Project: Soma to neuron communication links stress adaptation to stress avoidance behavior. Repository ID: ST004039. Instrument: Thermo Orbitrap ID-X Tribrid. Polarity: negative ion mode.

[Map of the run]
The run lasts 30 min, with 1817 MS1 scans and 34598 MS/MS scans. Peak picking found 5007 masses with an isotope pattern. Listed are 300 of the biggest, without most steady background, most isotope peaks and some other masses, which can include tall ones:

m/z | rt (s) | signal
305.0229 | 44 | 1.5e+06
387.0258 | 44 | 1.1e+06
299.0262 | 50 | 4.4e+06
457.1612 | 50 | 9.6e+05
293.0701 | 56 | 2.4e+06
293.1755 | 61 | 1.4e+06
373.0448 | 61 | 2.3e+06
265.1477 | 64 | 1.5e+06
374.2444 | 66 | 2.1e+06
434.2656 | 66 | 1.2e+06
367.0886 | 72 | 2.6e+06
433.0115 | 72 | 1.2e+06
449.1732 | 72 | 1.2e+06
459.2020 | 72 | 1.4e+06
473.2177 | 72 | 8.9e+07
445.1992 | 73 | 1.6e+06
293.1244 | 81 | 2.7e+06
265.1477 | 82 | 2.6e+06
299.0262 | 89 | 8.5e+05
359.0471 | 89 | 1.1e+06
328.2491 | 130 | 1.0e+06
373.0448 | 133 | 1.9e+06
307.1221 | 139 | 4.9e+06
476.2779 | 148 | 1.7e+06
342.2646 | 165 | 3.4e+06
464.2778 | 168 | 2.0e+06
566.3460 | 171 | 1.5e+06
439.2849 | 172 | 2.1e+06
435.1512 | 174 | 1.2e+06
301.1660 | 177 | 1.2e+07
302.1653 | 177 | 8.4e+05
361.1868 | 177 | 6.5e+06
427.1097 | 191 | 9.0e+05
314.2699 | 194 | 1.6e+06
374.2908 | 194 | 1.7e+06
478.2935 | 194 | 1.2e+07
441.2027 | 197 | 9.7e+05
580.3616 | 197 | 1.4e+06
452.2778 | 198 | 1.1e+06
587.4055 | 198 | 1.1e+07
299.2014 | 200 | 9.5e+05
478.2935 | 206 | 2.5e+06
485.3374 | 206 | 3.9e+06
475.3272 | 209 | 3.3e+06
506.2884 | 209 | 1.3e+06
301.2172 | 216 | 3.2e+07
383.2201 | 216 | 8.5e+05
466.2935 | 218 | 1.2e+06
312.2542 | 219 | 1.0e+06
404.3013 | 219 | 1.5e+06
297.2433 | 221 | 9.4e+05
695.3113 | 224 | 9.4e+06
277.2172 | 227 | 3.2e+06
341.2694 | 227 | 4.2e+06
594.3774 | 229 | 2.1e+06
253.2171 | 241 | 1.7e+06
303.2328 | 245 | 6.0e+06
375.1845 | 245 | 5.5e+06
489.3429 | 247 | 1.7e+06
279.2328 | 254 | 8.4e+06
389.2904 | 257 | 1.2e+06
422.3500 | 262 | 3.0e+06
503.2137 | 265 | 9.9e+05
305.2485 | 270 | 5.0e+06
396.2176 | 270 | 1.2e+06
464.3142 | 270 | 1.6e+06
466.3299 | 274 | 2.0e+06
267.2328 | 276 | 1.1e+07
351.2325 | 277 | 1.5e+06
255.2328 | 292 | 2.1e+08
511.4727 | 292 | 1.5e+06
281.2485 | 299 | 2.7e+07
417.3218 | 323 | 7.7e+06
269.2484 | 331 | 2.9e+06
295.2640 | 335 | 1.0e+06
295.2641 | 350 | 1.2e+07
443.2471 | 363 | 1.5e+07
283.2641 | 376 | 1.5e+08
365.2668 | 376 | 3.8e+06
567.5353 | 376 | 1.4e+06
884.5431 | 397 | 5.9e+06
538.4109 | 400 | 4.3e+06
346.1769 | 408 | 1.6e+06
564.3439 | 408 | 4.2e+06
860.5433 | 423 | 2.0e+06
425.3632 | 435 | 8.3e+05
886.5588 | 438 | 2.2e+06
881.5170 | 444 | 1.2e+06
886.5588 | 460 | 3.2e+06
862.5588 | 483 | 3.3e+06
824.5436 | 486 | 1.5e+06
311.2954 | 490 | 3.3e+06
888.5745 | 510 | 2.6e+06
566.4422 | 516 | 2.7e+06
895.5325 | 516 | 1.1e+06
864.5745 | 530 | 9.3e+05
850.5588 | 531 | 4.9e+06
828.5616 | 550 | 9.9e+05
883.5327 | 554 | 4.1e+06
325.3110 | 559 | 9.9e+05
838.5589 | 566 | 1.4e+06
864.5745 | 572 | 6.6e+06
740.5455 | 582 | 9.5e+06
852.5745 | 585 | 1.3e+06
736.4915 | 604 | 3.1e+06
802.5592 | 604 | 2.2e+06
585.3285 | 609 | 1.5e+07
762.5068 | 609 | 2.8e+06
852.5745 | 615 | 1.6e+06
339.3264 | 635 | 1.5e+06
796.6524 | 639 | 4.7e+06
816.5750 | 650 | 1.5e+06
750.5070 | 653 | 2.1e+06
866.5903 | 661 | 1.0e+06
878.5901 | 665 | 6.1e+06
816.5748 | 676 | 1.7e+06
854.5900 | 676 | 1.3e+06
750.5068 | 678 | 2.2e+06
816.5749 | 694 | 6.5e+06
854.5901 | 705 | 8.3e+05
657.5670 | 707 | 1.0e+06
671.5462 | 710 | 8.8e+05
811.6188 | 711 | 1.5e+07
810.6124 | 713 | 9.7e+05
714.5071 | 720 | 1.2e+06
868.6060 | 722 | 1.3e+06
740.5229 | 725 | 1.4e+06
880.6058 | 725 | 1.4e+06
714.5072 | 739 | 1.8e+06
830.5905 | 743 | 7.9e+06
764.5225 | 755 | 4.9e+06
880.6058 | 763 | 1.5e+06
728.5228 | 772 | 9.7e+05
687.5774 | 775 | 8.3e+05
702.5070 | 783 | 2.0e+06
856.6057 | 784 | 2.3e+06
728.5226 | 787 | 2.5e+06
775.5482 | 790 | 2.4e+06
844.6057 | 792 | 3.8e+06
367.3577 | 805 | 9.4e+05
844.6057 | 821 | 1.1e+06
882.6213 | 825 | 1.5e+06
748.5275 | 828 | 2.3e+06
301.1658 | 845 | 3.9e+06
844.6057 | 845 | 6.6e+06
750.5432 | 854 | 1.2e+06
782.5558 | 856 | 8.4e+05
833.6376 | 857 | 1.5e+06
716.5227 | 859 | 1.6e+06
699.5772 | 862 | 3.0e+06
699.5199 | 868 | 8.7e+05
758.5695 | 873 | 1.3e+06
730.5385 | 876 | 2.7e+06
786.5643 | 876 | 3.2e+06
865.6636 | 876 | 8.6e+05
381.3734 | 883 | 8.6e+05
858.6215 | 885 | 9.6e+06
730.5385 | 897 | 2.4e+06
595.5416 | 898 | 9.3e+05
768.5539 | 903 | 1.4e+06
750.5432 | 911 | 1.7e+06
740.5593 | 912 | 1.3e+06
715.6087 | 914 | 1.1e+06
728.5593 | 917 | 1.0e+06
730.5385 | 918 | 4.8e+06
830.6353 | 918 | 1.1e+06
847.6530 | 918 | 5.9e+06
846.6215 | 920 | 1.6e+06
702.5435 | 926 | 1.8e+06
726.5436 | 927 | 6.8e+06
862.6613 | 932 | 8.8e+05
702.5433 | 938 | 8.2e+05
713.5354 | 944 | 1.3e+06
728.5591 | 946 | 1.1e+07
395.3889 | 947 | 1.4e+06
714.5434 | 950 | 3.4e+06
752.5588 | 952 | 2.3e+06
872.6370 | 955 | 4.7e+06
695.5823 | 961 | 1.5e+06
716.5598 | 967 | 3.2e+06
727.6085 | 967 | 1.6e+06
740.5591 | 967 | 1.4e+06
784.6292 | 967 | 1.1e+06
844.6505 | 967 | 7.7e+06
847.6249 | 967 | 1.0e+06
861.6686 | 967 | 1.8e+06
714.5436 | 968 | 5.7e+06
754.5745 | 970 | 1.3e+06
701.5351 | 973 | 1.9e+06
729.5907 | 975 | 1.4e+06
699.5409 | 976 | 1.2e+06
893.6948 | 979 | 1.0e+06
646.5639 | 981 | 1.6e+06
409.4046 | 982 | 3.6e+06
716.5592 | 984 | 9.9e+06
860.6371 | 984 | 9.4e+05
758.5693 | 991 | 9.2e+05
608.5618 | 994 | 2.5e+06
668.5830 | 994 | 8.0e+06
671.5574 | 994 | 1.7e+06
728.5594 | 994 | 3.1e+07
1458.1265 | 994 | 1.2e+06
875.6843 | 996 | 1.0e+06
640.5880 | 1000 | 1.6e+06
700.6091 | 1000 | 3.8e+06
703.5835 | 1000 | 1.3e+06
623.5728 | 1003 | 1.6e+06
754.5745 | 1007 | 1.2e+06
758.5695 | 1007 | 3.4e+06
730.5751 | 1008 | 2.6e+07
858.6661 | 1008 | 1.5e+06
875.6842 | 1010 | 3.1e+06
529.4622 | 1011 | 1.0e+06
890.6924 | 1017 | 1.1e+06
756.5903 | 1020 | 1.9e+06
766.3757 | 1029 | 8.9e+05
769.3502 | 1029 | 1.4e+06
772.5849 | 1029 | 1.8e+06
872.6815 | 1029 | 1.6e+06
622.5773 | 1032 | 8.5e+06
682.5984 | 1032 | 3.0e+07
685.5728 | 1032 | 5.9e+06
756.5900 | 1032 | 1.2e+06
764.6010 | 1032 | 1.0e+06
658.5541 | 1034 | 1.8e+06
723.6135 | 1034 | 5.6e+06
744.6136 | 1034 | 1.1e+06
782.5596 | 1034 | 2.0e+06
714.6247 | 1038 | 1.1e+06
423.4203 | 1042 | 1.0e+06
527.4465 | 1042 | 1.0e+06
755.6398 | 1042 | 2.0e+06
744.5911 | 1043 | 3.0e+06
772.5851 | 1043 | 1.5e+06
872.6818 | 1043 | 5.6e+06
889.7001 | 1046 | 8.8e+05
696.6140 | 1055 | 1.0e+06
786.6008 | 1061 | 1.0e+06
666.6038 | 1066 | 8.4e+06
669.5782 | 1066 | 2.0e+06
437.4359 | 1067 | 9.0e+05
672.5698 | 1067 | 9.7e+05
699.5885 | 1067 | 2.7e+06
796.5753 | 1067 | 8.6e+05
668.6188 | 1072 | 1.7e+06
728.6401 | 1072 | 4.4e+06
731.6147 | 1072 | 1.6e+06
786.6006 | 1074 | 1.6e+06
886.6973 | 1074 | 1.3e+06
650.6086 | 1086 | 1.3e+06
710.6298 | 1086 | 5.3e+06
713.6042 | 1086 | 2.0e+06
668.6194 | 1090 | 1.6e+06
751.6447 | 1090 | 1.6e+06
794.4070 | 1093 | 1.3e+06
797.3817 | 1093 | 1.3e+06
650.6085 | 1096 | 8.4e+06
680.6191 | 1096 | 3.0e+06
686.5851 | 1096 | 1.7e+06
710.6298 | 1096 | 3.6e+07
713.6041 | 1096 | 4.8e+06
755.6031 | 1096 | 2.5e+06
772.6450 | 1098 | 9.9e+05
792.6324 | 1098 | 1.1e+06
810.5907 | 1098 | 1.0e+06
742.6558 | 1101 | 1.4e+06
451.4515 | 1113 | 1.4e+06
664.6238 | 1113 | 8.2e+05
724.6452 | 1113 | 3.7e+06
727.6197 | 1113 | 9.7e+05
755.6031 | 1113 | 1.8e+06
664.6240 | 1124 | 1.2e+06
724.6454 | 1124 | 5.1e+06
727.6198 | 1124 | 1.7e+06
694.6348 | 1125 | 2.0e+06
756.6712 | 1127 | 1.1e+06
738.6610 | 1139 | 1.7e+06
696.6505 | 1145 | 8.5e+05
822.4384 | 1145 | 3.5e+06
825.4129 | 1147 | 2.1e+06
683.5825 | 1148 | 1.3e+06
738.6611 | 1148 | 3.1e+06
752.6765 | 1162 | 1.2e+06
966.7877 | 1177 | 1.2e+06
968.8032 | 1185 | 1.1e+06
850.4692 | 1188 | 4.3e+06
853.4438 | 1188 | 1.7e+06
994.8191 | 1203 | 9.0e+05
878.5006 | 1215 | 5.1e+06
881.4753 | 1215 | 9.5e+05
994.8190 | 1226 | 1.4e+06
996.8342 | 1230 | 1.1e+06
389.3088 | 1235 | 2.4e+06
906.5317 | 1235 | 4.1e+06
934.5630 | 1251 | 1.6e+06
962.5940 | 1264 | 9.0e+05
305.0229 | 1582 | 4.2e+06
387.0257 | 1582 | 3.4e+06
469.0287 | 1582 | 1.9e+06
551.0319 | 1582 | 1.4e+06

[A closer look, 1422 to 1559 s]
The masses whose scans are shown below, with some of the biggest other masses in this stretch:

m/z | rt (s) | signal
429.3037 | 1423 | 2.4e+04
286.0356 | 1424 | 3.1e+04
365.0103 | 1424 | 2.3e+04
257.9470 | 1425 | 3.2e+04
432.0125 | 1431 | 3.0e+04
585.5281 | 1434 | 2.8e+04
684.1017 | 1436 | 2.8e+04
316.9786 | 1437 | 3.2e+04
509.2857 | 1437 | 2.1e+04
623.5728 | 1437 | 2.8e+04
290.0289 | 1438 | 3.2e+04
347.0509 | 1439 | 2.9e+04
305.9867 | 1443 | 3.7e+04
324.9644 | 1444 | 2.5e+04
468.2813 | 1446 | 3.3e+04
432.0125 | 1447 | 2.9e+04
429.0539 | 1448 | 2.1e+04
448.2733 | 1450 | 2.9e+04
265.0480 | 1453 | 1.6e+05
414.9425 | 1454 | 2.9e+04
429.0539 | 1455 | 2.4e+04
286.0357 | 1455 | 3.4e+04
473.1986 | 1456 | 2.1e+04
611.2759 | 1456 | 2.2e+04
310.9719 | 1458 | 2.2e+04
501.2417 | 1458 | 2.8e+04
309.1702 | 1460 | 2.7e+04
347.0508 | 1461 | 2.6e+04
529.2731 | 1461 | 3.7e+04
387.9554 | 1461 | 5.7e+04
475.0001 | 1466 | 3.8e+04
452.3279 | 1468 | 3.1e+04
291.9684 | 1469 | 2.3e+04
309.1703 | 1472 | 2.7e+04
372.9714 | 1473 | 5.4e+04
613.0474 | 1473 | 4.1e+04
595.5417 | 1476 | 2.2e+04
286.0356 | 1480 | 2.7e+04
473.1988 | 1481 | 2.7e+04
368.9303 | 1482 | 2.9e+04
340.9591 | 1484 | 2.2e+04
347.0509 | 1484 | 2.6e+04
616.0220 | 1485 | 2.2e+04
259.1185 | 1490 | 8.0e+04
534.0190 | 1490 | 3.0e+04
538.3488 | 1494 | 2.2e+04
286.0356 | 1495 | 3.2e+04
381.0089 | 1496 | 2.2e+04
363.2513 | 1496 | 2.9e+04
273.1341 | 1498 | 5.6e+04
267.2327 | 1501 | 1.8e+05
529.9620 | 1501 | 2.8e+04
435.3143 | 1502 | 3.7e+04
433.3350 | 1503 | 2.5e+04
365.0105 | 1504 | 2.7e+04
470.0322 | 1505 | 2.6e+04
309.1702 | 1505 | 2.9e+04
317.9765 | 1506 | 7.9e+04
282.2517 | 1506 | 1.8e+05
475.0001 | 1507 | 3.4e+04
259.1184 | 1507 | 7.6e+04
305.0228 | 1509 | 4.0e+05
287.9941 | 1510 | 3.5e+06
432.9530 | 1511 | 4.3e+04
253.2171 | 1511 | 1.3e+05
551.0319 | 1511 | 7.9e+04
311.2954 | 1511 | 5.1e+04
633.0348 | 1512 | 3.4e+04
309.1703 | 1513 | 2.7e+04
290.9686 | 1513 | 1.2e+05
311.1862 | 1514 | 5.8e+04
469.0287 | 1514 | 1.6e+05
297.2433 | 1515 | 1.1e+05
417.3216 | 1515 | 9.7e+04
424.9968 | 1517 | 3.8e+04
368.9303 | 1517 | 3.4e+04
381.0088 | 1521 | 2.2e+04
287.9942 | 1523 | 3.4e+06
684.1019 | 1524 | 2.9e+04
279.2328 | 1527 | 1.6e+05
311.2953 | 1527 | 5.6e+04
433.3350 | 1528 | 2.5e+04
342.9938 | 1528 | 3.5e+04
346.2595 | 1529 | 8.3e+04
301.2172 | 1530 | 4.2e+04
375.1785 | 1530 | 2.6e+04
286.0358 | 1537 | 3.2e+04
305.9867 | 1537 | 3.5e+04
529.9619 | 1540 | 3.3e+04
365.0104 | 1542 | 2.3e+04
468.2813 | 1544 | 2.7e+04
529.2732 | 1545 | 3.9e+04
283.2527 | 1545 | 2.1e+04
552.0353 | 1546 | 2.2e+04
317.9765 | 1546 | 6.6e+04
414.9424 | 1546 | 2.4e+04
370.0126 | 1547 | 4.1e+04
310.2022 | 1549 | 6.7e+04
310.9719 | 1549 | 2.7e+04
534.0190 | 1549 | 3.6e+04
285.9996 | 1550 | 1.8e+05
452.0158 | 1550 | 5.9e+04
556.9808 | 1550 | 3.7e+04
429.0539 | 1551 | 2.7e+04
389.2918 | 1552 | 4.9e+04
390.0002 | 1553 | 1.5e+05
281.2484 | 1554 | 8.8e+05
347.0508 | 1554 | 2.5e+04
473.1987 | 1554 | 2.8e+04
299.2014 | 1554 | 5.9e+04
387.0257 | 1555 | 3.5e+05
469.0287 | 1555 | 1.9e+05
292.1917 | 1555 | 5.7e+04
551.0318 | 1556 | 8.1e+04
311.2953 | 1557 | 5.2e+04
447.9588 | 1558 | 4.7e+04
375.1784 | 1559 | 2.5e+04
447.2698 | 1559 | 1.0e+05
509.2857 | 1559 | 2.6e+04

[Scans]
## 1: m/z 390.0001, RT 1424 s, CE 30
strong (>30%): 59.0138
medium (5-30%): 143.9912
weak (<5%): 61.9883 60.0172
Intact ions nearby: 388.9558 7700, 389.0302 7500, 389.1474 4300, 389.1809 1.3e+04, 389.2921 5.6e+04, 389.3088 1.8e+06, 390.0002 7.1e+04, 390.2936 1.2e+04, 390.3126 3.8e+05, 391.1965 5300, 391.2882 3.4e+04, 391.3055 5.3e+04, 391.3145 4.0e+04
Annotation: Likely salt cluster ion: C8H12NO11Na4-. Confidence 0.97. The spectrum may be mixed.

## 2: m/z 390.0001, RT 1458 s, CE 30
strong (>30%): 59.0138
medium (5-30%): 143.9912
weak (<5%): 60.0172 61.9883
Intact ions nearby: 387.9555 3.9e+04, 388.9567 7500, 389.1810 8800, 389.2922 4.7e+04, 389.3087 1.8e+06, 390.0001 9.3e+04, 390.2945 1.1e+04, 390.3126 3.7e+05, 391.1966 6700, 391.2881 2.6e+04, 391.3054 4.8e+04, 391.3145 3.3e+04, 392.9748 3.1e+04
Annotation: Likely salt cluster ion: C8H12NO11Na4-. Confidence 0.97. The spectrum may be mixed.

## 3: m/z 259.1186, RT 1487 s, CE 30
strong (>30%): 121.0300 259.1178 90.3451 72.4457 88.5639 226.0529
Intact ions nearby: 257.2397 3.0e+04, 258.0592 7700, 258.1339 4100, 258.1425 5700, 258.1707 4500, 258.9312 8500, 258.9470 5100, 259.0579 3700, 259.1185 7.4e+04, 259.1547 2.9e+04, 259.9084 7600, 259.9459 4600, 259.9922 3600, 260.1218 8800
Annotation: Ion formula probably C12H19O6-. A better scan would help confirm this.

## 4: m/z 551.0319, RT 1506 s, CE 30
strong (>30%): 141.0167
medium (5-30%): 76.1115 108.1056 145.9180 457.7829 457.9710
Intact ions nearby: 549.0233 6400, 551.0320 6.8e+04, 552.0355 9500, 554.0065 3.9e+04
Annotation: Likely salt cluster ion: C14H21O14Na6-. A better scan would help confirm this. Confidence 0.92.

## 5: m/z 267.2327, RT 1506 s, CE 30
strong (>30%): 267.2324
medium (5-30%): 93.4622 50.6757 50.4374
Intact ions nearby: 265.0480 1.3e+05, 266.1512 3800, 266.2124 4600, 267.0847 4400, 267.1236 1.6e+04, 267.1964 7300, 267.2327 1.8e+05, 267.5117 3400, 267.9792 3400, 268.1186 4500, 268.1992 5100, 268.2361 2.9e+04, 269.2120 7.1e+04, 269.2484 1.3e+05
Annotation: Ion formula probably C17H31O2-. A better scan would help confirm this.

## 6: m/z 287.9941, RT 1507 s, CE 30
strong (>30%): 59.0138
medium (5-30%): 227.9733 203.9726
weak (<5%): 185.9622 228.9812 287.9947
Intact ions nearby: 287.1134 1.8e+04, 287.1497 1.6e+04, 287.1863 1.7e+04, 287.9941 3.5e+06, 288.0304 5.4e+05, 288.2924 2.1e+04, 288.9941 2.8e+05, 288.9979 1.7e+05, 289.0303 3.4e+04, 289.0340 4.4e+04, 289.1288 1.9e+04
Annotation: Neutral losses: C2H4O2 to 227.9733.

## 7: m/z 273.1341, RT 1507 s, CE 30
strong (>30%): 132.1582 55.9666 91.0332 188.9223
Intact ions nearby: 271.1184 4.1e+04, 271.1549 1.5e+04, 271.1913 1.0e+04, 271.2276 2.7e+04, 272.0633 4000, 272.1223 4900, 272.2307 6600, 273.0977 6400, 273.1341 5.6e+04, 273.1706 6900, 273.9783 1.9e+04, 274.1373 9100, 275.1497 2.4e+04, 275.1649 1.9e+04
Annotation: Ion formula probably C13H21O6-. A better scan would help confirm this. Much of the strong signal is not assigned to this ion.

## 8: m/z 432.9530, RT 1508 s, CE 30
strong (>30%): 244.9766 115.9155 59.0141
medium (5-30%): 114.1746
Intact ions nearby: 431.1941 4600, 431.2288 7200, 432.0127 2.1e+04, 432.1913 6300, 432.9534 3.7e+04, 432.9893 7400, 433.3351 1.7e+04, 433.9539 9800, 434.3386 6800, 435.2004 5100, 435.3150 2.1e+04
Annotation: Likely inorganic or metal-containing ion. A better scan would help confirm this. Confidence 0.78.

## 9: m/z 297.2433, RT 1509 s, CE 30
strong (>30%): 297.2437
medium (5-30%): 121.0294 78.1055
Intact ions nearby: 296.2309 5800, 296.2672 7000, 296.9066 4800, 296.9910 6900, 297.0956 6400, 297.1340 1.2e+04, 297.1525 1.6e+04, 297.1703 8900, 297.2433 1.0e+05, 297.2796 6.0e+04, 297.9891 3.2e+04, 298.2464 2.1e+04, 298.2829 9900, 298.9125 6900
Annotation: The ion is C18H33O3-. A better scan would help confirm this. The spectrum may be mixed.

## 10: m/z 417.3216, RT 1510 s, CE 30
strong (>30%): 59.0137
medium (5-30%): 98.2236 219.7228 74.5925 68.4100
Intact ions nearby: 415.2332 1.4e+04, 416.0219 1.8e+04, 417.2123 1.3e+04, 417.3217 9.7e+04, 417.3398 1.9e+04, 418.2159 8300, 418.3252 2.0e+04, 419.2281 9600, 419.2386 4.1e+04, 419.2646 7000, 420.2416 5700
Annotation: The ion is C23H45O6-. A better scan would help confirm this. Confidence 0.96.
Peaks: 59.0137 = C2H3O2-

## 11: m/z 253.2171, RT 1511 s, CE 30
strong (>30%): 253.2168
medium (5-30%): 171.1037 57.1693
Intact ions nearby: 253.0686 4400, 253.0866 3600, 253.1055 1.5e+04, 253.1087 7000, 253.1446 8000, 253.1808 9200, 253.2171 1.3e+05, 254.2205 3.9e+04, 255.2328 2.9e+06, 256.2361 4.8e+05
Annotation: Ion formula probably C16H29O2-. A better scan would help confirm this.

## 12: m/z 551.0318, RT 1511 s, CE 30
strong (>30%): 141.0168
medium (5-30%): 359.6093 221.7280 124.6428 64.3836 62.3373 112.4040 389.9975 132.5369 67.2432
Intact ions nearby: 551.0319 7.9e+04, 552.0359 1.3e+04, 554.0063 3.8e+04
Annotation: Likely salt cluster ion: C14H21O14Na6-. A better scan would help confirm this. Confidence 0.74.

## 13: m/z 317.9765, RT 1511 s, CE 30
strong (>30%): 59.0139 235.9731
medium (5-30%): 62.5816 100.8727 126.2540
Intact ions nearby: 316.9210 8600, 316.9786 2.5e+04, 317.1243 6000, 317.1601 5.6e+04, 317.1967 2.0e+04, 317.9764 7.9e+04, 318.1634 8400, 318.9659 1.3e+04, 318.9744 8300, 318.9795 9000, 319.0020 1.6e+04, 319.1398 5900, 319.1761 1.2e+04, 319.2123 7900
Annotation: Likely salt cluster ion: C6H11NO8PNaK-. A better scan would help confirm this. Confidence 0.93.

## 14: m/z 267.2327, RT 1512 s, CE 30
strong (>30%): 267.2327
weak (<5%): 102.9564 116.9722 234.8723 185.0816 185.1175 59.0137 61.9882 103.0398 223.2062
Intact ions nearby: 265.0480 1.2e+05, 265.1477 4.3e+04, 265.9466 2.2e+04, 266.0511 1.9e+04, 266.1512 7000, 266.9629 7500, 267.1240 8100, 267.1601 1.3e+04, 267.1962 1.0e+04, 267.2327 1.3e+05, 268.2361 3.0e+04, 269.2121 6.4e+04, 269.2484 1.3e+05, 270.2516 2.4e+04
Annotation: Ion formula probably C17H31O2-.

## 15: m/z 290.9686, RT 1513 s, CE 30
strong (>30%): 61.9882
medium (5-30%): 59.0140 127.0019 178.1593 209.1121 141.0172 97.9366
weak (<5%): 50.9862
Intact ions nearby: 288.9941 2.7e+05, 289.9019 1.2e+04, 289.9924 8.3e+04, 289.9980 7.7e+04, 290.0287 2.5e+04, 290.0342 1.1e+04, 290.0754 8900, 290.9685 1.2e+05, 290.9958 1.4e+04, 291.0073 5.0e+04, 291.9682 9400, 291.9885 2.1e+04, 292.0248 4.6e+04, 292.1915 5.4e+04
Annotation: Candidate ion formulas, none certain: C8H5Cl2N4O4-, score 0.46.

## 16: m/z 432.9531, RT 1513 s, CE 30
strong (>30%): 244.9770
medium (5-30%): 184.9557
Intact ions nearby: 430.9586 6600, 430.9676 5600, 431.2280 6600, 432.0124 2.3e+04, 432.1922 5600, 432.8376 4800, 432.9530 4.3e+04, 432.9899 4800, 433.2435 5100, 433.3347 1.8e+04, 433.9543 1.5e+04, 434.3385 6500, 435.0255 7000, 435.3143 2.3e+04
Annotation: Likely inorganic or metal-containing ion. A better scan would help confirm this. Confidence 0.78.

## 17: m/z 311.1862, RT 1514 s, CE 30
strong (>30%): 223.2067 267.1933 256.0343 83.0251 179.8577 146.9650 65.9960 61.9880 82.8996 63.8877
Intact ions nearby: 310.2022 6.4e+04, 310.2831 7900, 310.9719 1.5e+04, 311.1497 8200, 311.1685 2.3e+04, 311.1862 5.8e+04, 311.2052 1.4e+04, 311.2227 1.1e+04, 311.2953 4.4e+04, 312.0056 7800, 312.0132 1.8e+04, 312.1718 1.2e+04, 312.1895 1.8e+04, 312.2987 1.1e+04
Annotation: The ion is C17H27O5-. A better scan would help confirm this. The spectrum may be mixed.

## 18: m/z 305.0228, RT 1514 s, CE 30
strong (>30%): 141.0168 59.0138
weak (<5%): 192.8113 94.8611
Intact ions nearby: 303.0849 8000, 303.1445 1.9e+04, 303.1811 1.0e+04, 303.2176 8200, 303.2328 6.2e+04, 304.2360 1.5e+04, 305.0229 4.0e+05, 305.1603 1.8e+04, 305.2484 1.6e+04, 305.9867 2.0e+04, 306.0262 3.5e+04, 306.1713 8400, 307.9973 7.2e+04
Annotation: Likely salt cluster ion: C8H12O8Na3-. Confidence 0.96.

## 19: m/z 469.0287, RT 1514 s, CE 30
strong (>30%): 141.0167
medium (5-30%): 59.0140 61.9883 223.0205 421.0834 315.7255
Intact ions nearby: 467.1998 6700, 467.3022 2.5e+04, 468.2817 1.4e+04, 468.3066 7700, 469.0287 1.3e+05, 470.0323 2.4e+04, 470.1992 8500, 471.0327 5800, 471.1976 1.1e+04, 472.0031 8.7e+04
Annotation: Likely salt cluster ion: C12H18O12Na5-. Confidence 0.92.

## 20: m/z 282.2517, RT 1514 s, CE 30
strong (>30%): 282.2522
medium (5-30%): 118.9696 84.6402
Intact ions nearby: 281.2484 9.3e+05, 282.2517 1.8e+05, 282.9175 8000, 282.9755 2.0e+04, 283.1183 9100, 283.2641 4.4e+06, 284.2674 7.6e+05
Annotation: Ion formula probably C18H33O2-. What was isolated is the M+1 isotope of that ion.

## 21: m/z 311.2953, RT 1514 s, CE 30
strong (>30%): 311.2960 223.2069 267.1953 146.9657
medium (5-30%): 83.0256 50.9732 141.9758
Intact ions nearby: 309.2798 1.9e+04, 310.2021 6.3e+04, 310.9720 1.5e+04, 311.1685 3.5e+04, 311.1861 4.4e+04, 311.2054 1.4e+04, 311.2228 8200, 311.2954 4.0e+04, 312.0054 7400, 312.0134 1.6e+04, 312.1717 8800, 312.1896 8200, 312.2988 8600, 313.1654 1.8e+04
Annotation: Ion formula probably C20H39O2-. The spectrum may be mixed.

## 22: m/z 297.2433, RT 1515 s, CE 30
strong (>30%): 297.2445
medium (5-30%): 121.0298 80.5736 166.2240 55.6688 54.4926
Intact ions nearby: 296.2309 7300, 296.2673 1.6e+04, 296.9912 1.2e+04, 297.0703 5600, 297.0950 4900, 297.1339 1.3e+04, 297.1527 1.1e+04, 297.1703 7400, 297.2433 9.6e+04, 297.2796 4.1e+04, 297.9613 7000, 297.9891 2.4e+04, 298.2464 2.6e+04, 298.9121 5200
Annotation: The ion is C18H33O3-. A better scan would help confirm this. The spectrum may be mixed.

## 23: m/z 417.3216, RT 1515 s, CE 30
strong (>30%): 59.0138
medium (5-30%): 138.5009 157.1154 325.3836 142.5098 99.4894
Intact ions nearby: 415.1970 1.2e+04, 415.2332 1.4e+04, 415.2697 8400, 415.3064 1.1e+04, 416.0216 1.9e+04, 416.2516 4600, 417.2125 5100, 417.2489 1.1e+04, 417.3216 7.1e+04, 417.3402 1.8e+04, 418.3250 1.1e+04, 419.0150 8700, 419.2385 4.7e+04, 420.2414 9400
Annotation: The ion is C23H45O6-. Confidence 0.93.
Peaks: 59.0138 = C2H3O2-

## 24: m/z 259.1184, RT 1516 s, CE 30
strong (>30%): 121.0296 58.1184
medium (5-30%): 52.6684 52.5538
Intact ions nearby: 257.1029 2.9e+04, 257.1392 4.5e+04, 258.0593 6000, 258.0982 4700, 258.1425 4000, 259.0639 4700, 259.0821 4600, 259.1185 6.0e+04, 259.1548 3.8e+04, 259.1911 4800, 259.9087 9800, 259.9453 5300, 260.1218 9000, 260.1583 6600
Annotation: The ion is C12H19O6-. A better scan would help confirm this. Confidence 0.92. The spectrum may be mixed.
Peaks: 121.0296 = C7H5O2-

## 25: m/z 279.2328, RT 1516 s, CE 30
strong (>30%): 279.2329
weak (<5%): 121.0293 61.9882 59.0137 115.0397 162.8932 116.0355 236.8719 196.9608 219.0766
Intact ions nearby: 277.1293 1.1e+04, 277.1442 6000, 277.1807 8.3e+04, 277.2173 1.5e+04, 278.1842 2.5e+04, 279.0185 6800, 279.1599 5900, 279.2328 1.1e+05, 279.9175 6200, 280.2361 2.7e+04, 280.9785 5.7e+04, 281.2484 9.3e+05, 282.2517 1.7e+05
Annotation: The ion is C18H31O2-.

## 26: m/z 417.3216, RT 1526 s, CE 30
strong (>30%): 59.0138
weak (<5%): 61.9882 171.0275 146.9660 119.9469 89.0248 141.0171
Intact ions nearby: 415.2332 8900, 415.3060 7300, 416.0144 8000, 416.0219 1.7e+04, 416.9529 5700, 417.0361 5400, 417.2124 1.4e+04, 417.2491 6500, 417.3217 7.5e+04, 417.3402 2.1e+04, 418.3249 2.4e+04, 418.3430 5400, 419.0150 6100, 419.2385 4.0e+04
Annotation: The ion is C23H45O6-. Confidence 0.96.
Peaks: 59.0138 = C2H3O2-

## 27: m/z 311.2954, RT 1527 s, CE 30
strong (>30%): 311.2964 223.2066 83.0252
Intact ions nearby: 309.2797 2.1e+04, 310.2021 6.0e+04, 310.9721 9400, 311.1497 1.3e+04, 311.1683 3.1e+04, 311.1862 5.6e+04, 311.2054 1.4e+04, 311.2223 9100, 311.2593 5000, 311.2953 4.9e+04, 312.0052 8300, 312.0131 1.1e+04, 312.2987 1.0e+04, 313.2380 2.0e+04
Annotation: The ion is C20H39O2-. Confidence 0.99.
Peaks: 223.2066 = C15H27O- loss of C5H12O | 311.2964 = C20H39O2- (precursor)

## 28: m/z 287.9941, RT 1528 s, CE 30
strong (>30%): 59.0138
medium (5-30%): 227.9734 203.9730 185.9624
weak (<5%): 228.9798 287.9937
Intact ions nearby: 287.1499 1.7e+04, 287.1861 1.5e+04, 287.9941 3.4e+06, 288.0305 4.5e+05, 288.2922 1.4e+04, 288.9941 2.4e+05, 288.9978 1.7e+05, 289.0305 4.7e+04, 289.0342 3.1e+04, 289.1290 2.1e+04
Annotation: Formula only (level 4): ion C6H11NO8PS-; adduct uncertain.
Peaks: 59.0138 = C2H3O2- | 185.9624 = C2H5NO5PS- loss of C4H6O3 | 203.9730 = C2H7NO6PS- loss of C4H4O2 | 227.9734 = C4H7NO6PS- loss of C2H4O2 | 287.9937 = C6H11NO8PS- (precursor)

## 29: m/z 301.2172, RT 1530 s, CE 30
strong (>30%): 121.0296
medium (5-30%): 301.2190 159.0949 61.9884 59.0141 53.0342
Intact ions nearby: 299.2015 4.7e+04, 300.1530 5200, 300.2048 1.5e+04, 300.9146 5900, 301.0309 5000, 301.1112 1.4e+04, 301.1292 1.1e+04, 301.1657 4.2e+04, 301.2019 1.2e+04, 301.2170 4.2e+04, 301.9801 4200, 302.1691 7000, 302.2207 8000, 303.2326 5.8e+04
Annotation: The ion is C20H29O2-. Confidence 0.99.
Peaks: 59.0141 = C2H3O2- | 121.0296 = C7H5O2- loss of C13H24 | 301.2190 = C20H29O2- (precursor)

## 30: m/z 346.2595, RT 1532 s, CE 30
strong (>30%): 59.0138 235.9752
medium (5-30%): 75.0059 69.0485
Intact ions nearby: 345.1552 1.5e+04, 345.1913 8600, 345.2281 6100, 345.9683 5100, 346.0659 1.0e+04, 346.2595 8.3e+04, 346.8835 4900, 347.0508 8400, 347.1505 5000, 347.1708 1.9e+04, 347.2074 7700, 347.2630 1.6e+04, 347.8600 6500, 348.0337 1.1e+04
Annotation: The ion is C18H36NO5-. Confidence 0.95.
Peaks: 59.0138 = C2H3O2-

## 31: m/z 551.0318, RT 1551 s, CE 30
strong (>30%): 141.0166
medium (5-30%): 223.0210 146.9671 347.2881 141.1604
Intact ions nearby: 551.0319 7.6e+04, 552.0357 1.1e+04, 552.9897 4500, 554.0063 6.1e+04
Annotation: Likely salt cluster ion: C14H21O14Na6-. A better scan would help confirm this. Confidence 0.74.

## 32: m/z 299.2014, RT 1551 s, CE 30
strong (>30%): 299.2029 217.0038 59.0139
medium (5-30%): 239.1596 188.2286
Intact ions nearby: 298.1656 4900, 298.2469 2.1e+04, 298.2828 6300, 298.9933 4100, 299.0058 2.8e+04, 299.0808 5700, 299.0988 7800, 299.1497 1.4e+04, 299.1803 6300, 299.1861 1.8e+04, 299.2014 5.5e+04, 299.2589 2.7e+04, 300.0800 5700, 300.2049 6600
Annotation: Ion formula probably C20H27O2-. A better scan would help confirm this. The spectrum may be mixed.

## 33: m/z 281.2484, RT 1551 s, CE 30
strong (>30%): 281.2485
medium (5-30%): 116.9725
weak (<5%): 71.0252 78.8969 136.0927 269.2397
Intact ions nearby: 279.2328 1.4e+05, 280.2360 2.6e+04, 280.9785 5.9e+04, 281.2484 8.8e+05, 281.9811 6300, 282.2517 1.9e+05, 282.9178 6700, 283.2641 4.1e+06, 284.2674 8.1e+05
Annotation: Ion formula probably C18H33O2-. A better scan would help confirm this.

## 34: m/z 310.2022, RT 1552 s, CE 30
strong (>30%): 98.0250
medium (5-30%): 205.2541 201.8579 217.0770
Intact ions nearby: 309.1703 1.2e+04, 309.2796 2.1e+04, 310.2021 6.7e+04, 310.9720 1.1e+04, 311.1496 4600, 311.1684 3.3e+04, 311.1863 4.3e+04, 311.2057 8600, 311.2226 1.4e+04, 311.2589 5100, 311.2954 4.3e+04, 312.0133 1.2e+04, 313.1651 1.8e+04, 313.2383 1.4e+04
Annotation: Ion C17H28NO4-, likely [M-H]- of C17H29NO4; structure open. A better scan would help confirm this. Confidence 0.89.
Peaks: 98.0250 = C4H4NO2-

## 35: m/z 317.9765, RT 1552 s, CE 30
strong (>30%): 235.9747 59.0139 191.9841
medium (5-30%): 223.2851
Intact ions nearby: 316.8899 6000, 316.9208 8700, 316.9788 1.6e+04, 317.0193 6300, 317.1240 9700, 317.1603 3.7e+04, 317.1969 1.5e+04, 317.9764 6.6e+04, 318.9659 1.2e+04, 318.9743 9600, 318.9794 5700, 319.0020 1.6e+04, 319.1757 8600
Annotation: Likely salt cluster ion: C6H11NO8PNaK-. A better scan would help confirm this. Confidence 0.93.

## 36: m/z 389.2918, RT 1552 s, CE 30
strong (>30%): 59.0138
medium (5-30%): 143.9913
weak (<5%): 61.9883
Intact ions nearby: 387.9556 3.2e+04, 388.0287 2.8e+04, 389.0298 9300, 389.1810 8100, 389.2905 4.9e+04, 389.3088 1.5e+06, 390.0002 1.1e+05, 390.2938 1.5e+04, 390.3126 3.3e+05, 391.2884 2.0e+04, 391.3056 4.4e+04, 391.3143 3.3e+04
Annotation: Ion formula probably C21H41O6-. A better scan would help confirm this. Confidence 0.89. The spectrum may be mixed.
Peaks: 59.0138 = C2H3O2-

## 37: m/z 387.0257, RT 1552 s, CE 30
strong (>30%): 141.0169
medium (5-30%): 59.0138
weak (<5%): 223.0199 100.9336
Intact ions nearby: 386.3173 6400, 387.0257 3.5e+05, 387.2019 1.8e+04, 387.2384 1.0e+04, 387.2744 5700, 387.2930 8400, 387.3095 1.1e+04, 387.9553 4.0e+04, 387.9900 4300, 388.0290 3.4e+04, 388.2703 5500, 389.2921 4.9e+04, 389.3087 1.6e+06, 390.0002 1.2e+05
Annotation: Likely salt cluster ion: C10H15O10Na4-. Confidence 0.86.

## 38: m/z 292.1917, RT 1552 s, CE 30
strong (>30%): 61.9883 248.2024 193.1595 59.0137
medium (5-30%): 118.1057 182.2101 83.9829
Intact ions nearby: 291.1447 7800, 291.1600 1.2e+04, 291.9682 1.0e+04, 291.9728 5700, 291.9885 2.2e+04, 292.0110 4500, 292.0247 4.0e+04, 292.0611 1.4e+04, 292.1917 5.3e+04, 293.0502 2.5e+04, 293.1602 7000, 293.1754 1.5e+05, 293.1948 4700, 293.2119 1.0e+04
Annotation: Ion formula probably C17H26NO3-. Another ion of the same compound would help confirm this. Confidence 0.75. The spectrum may be mixed.
Peaks: 59.0137 = C2H3O2- | 193.1595 = C13H21O- loss of C4H5NO2 | 248.2024 = C16H26NO- loss of CO2

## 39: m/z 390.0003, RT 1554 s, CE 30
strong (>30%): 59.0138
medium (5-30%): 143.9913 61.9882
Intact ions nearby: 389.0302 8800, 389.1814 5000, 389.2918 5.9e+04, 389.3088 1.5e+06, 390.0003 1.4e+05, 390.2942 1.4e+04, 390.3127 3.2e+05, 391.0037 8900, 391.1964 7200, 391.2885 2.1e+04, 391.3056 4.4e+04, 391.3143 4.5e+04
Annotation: Likely salt cluster ion: C8H12NO11Na4-. Confidence 0.97. The spectrum may be mixed.

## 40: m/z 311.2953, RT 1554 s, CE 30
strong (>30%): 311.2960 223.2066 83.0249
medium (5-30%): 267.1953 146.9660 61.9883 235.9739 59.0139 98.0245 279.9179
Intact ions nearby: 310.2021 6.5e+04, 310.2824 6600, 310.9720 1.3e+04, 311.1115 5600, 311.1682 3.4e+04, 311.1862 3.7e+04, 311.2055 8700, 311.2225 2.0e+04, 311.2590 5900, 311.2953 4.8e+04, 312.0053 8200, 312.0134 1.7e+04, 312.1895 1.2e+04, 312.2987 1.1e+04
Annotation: The ion is C20H39O2-. A better scan would help confirm this. The spectrum may be mixed.

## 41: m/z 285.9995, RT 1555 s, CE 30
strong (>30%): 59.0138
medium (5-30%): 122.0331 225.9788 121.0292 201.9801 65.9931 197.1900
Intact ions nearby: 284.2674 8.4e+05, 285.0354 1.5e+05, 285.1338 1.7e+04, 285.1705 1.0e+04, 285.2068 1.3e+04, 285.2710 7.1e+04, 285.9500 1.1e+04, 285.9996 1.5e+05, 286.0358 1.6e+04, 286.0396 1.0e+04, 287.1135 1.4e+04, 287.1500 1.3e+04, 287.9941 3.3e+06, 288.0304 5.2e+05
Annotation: Neutral losses: C2H4O2 to 225.9788. Candidate ion formulas, none certain: C6H10ClN3O6P-, score 0.13; C5H10N3O7P2-, score 0.12; C7H10Cl2N3O5-, score 0.09.

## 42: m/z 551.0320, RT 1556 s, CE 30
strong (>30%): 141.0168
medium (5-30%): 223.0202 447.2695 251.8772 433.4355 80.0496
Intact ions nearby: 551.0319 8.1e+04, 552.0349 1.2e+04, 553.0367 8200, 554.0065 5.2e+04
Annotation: Likely salt cluster ion: C14H21O14Na6-. A better scan would help confirm this. Confidence 0.92.

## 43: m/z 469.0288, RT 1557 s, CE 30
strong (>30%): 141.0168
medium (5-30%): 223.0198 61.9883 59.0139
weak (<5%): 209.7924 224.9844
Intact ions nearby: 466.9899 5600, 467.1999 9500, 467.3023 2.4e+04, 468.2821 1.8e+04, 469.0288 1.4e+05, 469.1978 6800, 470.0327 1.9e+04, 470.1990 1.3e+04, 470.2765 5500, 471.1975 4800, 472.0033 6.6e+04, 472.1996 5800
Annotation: Likely salt cluster ion: C12H18O12Na5-. Confidence 0.92.

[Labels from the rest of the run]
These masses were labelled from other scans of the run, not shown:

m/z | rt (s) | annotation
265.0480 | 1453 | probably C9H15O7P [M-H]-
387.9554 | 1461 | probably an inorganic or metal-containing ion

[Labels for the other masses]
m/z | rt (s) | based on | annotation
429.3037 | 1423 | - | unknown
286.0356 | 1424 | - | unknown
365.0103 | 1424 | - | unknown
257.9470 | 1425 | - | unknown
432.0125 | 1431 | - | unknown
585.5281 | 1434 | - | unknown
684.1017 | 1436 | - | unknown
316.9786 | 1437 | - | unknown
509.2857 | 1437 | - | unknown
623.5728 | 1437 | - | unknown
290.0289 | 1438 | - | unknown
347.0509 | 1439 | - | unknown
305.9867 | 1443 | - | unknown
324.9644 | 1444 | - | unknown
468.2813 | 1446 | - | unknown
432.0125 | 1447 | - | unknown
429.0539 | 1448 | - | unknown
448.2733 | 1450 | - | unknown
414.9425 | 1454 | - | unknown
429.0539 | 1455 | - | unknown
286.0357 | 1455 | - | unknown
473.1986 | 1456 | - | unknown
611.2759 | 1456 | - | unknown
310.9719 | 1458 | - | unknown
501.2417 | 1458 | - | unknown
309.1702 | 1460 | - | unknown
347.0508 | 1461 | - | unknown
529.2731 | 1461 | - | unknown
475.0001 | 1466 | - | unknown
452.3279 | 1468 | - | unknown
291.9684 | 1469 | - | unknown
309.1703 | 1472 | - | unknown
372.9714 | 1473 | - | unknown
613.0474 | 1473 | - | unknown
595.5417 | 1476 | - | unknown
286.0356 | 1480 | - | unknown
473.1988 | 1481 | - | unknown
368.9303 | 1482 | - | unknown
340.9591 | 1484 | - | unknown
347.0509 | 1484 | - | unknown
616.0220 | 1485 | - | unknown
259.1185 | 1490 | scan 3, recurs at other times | tentatively C12H19O6- (perhaps background, or a peak's tail)
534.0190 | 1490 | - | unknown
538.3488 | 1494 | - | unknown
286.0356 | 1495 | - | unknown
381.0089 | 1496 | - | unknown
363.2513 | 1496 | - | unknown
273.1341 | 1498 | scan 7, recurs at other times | tentatively C13H21O6- (the spectrum may be mixed) (perhaps background, or a peak's tail)
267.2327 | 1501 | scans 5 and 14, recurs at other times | tentatively C17H31O2- (perhaps background, or a peak's tail)
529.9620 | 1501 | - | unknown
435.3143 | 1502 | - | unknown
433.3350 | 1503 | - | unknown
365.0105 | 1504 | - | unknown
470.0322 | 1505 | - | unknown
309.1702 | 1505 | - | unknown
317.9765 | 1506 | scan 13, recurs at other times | probably a salt cluster ion (perhaps background, or a peak's tail)
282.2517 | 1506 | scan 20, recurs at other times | perhaps an isotope peak of C18H33O2- (perhaps background, or a peak's tail)
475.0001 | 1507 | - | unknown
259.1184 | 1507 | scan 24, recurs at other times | probably C12H19O6- (the spectrum may be mixed) (perhaps background, or a peak's tail)
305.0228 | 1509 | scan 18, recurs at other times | probably a salt cluster ion (perhaps background, or a peak's tail)
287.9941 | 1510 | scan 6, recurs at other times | unknown (perhaps background, or a peak's tail)
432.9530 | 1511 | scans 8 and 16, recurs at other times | probably an inorganic or metal-containing ion (perhaps background, or a peak's tail)
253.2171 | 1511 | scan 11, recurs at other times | tentatively C16H29O2- (perhaps background, or a peak's tail)
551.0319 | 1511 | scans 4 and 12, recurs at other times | probably a salt cluster ion (perhaps background, or a peak's tail)
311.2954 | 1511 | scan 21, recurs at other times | tentatively C20H39O2- (the spectrum may be mixed) (perhaps background, or a peak's tail)
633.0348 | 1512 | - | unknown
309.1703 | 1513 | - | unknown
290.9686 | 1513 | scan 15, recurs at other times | unknown (perhaps background, or a peak's tail)
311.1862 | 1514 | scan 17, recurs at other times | probably C17H27O5- (the spectrum may be mixed) (perhaps background, or a peak's tail)
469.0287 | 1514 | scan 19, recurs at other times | probably a salt cluster ion (perhaps background, or a peak's tail)
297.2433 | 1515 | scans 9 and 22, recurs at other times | probably C18H33O3- (the spectrum may be mixed) (perhaps background, or a peak's tail)
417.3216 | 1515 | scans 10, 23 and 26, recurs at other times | probably C23H45O6- (perhaps background, or a peak's tail)
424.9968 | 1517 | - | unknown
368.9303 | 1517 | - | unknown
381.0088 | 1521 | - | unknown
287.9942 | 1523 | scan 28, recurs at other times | C6H11NO8PS- (perhaps background, or a peak's tail)
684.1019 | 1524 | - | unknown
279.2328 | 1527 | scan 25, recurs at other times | probably C18H31O2- (perhaps background, or a peak's tail)
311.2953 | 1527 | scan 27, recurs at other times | C20H39O2- (perhaps background, or a peak's tail)
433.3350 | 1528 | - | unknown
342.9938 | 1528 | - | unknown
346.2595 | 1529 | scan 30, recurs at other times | C18H36NO5- (perhaps background, or a peak's tail)
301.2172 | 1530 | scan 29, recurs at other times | C20H29O2- (perhaps background, or a peak's tail)
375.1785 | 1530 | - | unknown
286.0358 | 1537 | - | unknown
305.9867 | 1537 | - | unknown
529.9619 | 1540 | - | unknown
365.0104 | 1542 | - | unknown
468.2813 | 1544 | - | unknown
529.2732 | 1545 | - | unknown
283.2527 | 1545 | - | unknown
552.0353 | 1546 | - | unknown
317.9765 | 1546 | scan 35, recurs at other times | probably a salt cluster ion (perhaps background, or a peak's tail)
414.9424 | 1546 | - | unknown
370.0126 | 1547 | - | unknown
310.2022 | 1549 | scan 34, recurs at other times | probably C17H29NO4 [M-H]- (perhaps background, or a peak's tail)
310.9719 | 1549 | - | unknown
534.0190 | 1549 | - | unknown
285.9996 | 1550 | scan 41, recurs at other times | unknown (perhaps background, or a peak's tail)
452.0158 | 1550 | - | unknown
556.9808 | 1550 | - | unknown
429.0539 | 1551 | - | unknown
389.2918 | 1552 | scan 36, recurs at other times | tentatively C21H41O6- (the spectrum may be mixed) (perhaps background, or a peak's tail)
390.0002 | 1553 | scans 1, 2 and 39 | probably a salt cluster ion
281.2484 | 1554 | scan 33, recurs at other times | tentatively C18H33O2- (perhaps background, or a peak's tail)
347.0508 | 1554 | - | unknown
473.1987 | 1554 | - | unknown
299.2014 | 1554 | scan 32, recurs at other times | tentatively C20H27O2- (the spectrum may be mixed) (perhaps background, or a peak's tail)
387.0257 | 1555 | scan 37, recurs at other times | probably a salt cluster ion (perhaps background, or a peak's tail)
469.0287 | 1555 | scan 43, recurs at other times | probably a salt cluster ion (perhaps background, or a peak's tail)
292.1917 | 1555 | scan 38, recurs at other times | tentatively C17H26NO3- (the spectrum may be mixed) (perhaps background, or a peak's tail)
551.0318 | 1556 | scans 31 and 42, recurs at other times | probably a salt cluster ion (perhaps background, or a peak's tail)
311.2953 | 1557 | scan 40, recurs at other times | probably C20H39O2- (the spectrum may be mixed) (perhaps background, or a peak's tail)
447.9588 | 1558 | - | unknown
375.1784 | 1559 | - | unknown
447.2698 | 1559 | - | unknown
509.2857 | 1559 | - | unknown